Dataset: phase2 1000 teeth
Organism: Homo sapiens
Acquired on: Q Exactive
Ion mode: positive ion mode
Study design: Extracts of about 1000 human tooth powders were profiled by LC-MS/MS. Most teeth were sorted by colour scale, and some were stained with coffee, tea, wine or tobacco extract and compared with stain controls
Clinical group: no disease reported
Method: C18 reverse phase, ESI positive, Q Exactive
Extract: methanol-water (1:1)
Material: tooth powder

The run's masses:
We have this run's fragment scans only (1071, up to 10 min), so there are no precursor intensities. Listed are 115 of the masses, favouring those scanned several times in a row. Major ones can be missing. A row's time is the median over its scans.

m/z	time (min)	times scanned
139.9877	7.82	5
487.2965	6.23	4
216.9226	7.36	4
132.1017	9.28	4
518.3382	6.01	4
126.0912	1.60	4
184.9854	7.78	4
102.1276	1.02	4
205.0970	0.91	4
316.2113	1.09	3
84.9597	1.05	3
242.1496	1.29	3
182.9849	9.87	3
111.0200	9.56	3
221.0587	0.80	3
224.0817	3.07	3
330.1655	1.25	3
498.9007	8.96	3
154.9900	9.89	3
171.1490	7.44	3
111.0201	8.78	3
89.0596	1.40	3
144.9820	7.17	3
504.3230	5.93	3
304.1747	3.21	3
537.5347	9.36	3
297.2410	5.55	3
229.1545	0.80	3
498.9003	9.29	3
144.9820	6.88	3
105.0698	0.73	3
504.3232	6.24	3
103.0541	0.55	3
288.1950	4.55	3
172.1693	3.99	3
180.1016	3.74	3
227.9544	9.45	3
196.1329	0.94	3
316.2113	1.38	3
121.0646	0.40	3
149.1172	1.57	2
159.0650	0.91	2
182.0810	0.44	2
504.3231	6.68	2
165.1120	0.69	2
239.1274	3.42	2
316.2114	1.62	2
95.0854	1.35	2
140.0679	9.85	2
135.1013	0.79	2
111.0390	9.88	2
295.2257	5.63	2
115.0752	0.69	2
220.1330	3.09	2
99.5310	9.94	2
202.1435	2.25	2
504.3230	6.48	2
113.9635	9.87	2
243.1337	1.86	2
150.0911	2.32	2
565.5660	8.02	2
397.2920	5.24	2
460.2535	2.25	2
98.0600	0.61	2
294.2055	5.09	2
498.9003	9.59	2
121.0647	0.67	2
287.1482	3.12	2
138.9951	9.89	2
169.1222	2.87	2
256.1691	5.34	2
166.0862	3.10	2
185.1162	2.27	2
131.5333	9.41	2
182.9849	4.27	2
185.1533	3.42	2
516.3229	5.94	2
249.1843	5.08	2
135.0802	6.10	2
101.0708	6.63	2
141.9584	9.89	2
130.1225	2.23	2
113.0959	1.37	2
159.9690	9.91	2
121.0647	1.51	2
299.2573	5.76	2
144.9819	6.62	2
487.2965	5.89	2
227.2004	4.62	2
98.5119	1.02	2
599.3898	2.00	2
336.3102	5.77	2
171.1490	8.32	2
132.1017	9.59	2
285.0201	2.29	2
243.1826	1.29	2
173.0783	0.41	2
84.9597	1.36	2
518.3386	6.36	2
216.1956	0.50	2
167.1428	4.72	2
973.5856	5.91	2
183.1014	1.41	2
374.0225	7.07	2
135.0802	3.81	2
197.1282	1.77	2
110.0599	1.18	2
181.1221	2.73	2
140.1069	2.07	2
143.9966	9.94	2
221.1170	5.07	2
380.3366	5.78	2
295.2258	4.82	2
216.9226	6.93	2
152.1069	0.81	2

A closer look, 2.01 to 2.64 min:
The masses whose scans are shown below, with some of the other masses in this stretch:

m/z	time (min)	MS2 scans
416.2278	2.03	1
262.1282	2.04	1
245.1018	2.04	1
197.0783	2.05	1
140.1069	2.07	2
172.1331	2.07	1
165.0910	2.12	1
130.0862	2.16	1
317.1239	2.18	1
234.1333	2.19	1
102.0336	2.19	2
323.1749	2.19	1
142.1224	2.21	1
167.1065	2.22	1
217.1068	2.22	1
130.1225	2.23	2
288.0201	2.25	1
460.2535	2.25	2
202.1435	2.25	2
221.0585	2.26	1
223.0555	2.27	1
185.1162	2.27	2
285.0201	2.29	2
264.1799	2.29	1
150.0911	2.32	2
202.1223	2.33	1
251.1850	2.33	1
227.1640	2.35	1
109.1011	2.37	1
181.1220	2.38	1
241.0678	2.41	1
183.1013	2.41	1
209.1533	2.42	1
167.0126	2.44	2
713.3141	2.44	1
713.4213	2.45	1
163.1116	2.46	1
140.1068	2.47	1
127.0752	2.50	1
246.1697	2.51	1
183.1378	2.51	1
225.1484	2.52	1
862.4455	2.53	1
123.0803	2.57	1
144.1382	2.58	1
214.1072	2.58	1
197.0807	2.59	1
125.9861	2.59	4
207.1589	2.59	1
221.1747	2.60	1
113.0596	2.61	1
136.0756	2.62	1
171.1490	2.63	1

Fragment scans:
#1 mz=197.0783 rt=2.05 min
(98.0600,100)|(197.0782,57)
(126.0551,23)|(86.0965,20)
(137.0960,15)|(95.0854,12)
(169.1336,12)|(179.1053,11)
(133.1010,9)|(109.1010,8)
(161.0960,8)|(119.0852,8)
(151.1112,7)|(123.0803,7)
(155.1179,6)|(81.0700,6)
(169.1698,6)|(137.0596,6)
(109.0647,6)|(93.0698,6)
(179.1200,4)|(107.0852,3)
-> Low-mass fragments fit 126.0551 C6H8NO2+, 95.0854 C7H11+, 81.0700 C6H9+. No confident formula. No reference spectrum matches.

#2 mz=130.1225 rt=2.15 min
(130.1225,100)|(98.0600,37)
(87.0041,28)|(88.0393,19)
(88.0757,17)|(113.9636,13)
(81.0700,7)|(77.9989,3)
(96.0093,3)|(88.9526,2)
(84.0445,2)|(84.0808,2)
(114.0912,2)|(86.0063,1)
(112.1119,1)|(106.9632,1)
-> Ion C7H16NO+, likely [M+H]+ of C7H15NO; structure open.

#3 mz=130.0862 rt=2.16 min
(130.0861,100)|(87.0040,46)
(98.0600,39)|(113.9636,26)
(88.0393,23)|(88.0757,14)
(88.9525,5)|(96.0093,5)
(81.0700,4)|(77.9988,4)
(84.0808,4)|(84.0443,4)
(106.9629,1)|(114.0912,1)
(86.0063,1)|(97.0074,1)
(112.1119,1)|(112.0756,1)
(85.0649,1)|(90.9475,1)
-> Ion C6H12NO2+, likely [M+H]+ of C6H11NO2; structure open.

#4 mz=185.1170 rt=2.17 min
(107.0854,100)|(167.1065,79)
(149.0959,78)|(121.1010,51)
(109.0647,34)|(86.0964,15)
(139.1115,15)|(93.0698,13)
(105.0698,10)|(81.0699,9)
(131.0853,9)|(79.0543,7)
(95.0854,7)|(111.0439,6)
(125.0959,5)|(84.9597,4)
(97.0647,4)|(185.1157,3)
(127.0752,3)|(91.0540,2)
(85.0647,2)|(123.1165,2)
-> Precursor loses H2O to 167.1065, 2 H2O to 149.0959, CH2O2 to 139.1115, CH2O2 + H2O to 121.1010. Low-mass fragments fit 139.1115 C9H15O+, 121.1010 C9H13+, 111.0439 C6H7O2+, 109.0647 C7H9O+, 107.0854 C8H11+, 95.0854 C7H11+, 93.0698 C7H9+, 81.0699 C6H9+, 79.0543 C6H7+. No confident formula. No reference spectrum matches.

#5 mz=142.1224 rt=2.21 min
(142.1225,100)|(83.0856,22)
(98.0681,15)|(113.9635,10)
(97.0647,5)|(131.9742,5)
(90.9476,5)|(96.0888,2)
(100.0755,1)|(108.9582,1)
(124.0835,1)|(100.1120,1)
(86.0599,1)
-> Composition C8H16NO+; not identified further.

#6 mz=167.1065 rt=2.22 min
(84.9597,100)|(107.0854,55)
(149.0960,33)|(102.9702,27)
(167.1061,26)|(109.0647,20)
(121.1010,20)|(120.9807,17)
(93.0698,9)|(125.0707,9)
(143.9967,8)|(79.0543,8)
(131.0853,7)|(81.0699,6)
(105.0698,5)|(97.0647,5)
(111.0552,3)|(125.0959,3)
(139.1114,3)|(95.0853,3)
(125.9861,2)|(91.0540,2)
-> Composition C10H15O2+; not identified further. May be an in-source fragment.

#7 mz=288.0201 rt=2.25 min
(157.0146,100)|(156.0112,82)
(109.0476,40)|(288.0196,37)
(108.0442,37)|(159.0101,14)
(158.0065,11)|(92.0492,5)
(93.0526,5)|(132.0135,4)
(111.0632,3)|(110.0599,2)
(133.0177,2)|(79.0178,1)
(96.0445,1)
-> Composition C10H11ClN3O3S+; not identified further. Confidence 0.92.
Annotated peaks: 92.0492: C6H6N+ (loss of C4H5ClN2O3S) | 108.0442: C6H6NO+ (loss of C4H5ClN2O2S) | 156.0112: C6H6NO2S+ (loss of C4H5ClN2O) | 159.0101: C6H7O3S+ (loss of C4H4ClN3) | 288.0196: C10H11ClN3O3S+ (precursor)

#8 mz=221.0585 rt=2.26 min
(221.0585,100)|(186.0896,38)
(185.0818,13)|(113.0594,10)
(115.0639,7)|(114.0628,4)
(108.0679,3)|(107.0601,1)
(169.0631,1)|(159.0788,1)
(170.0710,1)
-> Best ion formula, uncertain: C10H10ClN4+. Confidence 0.64.
Structure candidates for C10H9ClN4 [M+H]+, most likely first: 12% 4-N-(6-chloropyridazin-3-yl)benzene-1,4-diamine, Nc1ccc(Nc2ccc(Cl)nn2)cc1 | 3% Nc1ccc(Nc2nccc(Cl)n2)cc1 (in silico) | 85% other
Annotated peaks: 185.0818: C10H9N4+ (loss of HCl) | 186.0896: C10H10N4+• | 221.0585: C10H10ClN4+ (precursor)

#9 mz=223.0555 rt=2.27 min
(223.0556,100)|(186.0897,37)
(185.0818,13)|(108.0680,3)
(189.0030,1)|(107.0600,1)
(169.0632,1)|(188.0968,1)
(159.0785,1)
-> Ion C10H10ClN4+, likely [M+H]+ of C10H9ClN4; structure open. The selected precursor is its M+2 isotope peak. Confidence 0.86.

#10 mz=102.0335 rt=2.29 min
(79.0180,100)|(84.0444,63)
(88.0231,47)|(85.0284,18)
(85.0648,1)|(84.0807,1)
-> No confident formula. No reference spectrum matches.

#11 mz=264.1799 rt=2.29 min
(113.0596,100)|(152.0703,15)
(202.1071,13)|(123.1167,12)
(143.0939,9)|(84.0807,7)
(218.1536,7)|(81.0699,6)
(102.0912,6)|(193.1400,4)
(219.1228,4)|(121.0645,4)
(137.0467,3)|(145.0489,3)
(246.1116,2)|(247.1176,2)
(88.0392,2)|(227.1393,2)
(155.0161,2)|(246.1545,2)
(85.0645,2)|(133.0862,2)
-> Best ion formula, uncertain: C12H26NO5+. Confidence 0.57.
Structure candidates for C12H22O5 [M+NH4]+, most likely first: 11% 2-[2-(2-ethoxyethoxy)ethoxy]ethyl 2-methylprop-2-enoate, C=C(C)C(=O)OCCOCCOCCOCC | 89% other
Annotated peaks: 81.0699: C6H9+ | 113.0596: C6H9O2+ | 123.1167: C9H15+ | 202.1071: C9H16NO4+

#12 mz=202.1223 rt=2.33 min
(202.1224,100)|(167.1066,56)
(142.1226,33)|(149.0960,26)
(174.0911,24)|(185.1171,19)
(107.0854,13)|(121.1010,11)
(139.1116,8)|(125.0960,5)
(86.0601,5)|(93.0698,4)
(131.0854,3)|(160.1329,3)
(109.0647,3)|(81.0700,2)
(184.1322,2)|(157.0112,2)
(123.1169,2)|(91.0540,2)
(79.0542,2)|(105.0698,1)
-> Composition C13H16NO+; not identified further.

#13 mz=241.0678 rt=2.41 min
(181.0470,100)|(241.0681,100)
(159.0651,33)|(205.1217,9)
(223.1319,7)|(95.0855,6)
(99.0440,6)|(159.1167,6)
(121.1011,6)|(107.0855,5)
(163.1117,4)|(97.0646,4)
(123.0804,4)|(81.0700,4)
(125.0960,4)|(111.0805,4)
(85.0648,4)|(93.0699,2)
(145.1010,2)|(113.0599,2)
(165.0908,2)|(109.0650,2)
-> [M+Na]+ of C9H14O6; best candidate, uncertain: triacetin, CC(=O)OCC(COC(C)=O)OC(C)=O. Confidence 0.64. Likely class: Glycerolipids.
Structure candidates for C9H14O6 [M+Na]+, most likely first: 64% triacetin, CC(=O)OCC(COC(C)=O)OC(C)=O | 36% other
Annotated peaks: 95.0855: C7H11+ (loss of C2H3NaO6) | 97.0646: C6H9O+ (loss of C3H5NaO5) | 99.0440: C5H7O2+ (loss of C4H7NaO4) | 123.0804: C8H11O+ (loss of CH3NaO5) | 159.0651: C7H11O4+ (loss of C2H3NaO2) | 181.0470: C7H10NaO4+ (loss of C2H4O2) | 241.0681: C9H14NaO6+ (precursor)

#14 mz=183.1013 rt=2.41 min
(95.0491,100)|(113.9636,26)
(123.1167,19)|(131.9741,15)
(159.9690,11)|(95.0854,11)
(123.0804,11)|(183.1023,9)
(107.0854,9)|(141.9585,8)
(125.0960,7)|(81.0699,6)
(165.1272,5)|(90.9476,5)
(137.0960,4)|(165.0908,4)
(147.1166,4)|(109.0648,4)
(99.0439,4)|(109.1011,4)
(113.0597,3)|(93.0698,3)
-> Best ion formula, uncertain: C10H15O3+. May be an in-source fragment. Confidence 0.79.
Annotated peaks: 81.0699: C6H9+ (loss of C4H6O3) | 95.0491: C6H7O+ (loss of C4H8O2) | 95.0854: C7H11+ (loss of C3H4O3) | 107.0854: C8H11+ (loss of C2H4O3) | 123.0804: C8H11O+ (loss of C2H4O2) | 125.0960: C8H13O+ (loss of C2H2O2) | 137.0960: C9H13O+ (loss of CH2O2) | 165.0908: C10H13O2+ (loss of H2O) | 183.1023: C10H15O3+ (precursor)

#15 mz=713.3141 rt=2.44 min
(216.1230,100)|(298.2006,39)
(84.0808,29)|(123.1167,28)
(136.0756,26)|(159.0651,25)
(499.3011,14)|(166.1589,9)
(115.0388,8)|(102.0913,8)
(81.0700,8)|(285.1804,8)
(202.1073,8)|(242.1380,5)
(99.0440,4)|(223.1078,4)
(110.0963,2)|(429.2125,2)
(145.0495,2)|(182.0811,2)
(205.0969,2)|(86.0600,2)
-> Ion C34H45N6O11+, likely [M+H]+ of C34H44N6O11; structure open. Confidence 0.89.
Structure candidates for C34H44N6O11 [M+H]+, most likely first: 14% CC(C)CC(NC(=O)C1CCC(=O)N1)C(=O)NC(CO)C(=O)NC(Cc1ccc(O)cc1)C(=O)NCC(=O)NC(Cc1ccc(O)cc1)C(=O)O (in silico) | 4% CCC(C)C(NC(=O)C1CCC(=O)N1)C(=O)NC(CO)C(=O)NC(Cc1ccc(O)cc1)C(=O)NCC(=O)NC(Cc1ccc(O)cc1)C(=O)O (in silico) | 82% other
Annotated peaks: 81.0700: C6H9+ | 84.0808: C5H10N+ | 99.0440: C5H7O2+ | 102.0913: C5H12NO+ | 115.0388: C5H7O3+ | 123.1167: C9H15+ | 136.0756: C8H10NO+ | 159.0651: C7H11O4+ | 166.1589: C11H20N+ | 202.1073: C9H16NO4+ | 216.1230: C10H18NO4+ | 223.1078: C11H15N2O3+ | 242.1380: C12H20NO4+ | 285.1804: C14H25N2O4+ | 298.2006: C16H28NO4+

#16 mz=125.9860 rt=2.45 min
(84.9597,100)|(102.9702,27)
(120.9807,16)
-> Probably not a sample metabolite as such: calcium adduct ion, CaC3H4NO2+. Confidence 0.65.

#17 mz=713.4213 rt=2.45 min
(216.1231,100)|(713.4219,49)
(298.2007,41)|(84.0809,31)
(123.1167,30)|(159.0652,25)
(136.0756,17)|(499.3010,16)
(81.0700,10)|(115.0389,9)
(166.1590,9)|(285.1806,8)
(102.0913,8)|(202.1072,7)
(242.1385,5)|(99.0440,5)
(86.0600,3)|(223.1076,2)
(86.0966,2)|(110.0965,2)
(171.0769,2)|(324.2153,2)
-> Best ion formula, uncertain: C36H61N2O12+. Confidence 0.67.
Annotated peaks: 81.0700: C6H9+ | 84.0809: C5H10N+ | 99.0440: C5H7O2+ | 102.0913: C5H12NO+ | 115.0389: C5H7O3+ | 123.1167: C9H15+ | 136.0756: C8H10NO+ | 159.0652: C7H11O4+ | 166.1590: C11H20N+ | 202.1072: C9H16NO4+ | 216.1231: C10H18NO4+ | 242.1385: C12H20NO4+ | 285.1806: C14H25N2O4+ | 298.2007: C16H28NO4+ | 499.3010: C25H43N2O8+ | 713.4219: C36H61N2O12+ (precursor)

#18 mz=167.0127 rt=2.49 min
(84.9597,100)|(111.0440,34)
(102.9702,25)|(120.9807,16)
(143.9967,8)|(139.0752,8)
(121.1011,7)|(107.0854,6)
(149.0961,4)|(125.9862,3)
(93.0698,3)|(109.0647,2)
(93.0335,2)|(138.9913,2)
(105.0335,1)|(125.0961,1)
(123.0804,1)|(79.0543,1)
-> Probably not a sample metabolite as such: calcium adduct ion, CaC5H7N2O2+. Confidence 0.71.

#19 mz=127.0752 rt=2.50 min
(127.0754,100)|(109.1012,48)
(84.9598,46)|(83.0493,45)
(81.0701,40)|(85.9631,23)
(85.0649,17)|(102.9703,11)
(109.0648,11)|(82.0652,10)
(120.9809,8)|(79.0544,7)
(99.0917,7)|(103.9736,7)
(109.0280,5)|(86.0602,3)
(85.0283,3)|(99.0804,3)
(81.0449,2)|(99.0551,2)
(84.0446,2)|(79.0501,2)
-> Composition C7H11O2+; not identified further.

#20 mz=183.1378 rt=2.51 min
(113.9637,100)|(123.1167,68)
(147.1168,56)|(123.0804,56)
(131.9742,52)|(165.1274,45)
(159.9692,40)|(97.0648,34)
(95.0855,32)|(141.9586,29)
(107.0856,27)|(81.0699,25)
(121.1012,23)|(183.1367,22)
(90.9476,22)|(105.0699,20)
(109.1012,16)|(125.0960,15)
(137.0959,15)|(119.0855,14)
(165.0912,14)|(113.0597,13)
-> Ion C11H19O2+, likely [M+H]+ of C11H18O2; structure open. Confidence 0.74.
Annotated peaks: 81.0699: C6H9+ (loss of C5H10O2) | 95.0855: C7H11+ (loss of C4H8O2) | 97.0648: C6H9O+ (loss of C5H10O) | 105.0699: C8H9+ | 107.0856: C8H11+ (loss of C3H8O2) | 109.1012: C8H13+ (loss of C3H6O2) | 113.0597: C6H9O2+ (loss of C5H10) | 119.0855: C9H11+ | 121.1012: C9H13+ (loss of C2H6O2) | 123.0804: C8H11O+ (loss of C3H8O) | 123.1167: C9H15+ (loss of C2H4O2) | 125.0960: C8H13O+ (loss of C3H6O) | 137.0959: C9H13O+ (loss of C2H6O) | 147.1168: C11H15+ (loss of 2 H2O) | 165.1274: C11H17O+ (loss of H2O) | 183.1367: C11H19O2+ (precursor)

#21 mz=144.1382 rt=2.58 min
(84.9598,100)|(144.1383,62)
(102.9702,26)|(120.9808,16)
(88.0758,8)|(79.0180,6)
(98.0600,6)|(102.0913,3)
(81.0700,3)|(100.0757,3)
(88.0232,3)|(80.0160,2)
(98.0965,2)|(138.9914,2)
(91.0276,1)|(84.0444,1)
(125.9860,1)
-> Composition C8H18NO+; not identified further. This scan alone may not settle the call. Some main peaks are unassigned, so the spectrum may be mixed.

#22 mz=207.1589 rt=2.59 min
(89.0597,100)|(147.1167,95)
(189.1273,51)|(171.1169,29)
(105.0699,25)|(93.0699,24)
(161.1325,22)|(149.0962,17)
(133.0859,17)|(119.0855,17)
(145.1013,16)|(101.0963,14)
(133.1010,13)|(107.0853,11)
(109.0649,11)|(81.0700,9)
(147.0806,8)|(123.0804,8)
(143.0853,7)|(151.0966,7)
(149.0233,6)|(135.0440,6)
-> Likely Triethylene glycol monobutyl ether, CCCCOCCOCCOCCO or a close isomer (C10H22O4, [M+H]+).

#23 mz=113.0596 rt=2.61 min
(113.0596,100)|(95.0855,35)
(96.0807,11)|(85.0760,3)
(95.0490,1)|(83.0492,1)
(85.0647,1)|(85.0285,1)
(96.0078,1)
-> Best ion formula, uncertain: C6H9O2+.

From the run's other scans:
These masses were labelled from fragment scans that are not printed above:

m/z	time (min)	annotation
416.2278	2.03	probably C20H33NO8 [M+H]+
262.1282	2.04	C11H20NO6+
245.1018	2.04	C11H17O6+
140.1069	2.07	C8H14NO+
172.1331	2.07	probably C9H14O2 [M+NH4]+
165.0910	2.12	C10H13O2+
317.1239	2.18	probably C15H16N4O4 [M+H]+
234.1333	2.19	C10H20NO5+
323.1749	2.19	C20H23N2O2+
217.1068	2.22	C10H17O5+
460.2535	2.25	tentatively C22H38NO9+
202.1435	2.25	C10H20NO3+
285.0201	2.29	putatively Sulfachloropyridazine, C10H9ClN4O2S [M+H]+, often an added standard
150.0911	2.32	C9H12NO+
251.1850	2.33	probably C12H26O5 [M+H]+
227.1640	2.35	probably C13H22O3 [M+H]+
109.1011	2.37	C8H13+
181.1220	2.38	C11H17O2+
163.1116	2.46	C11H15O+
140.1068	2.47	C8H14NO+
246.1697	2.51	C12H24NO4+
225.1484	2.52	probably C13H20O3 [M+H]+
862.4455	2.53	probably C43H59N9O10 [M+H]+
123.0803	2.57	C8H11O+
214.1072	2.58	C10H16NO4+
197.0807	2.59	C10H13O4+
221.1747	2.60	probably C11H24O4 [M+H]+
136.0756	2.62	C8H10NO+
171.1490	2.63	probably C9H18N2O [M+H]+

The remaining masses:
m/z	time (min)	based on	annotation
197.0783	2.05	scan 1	unassigned
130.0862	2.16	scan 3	probably C6H11NO2 [M+H]+
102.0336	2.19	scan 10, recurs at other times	unassigned (perhaps background, or a peak's tail)
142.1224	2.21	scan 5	probably C8H16NO+
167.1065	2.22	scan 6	probably C10H15O2+
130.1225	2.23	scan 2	probably C7H15NO [M+H]+
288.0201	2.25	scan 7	C10H11ClN3O3S+
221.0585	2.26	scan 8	tentatively C10H10ClN4+
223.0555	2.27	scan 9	perhaps an isotope peak of C10H10ClN4+
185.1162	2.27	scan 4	unassigned
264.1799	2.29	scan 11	tentatively C12H26NO5+
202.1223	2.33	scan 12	probably C13H16NO+
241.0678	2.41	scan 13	tentatively triacetin, C9H14O6 [M+Na]+
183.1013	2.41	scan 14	tentatively C10H15O3+
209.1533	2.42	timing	probably [M+H-H2O]+ of the molecule that gives 227.1640 (C13H22O3)
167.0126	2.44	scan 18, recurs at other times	probably a calcium adduct ion (perhaps background, or a peak's tail)
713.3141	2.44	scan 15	probably C34H44N6O11 [M+H]+
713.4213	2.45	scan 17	tentatively C36H61N2O12+
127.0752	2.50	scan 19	probably C7H11O2+
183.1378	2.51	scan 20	probably C11H18O2 [M+H]+
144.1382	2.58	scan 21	probably C8H18NO+ (the spectrum may be mixed)
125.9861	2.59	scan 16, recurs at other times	probably a calcium adduct ion (perhaps background, or a peak's tail)
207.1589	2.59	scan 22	likely Triethylene glycol monobutyl ether or an isomer, C10H22O4 [M+H]+, usually a lab contaminant
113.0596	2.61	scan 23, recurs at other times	tentatively C6H9O2+ (perhaps background, or a peak's tail)

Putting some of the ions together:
- At 2.35 min, 2 masses probably come from one molecule, C13H22O3: 227.1640 [M+H]+ and 209.1533 [M+H-H2O]+.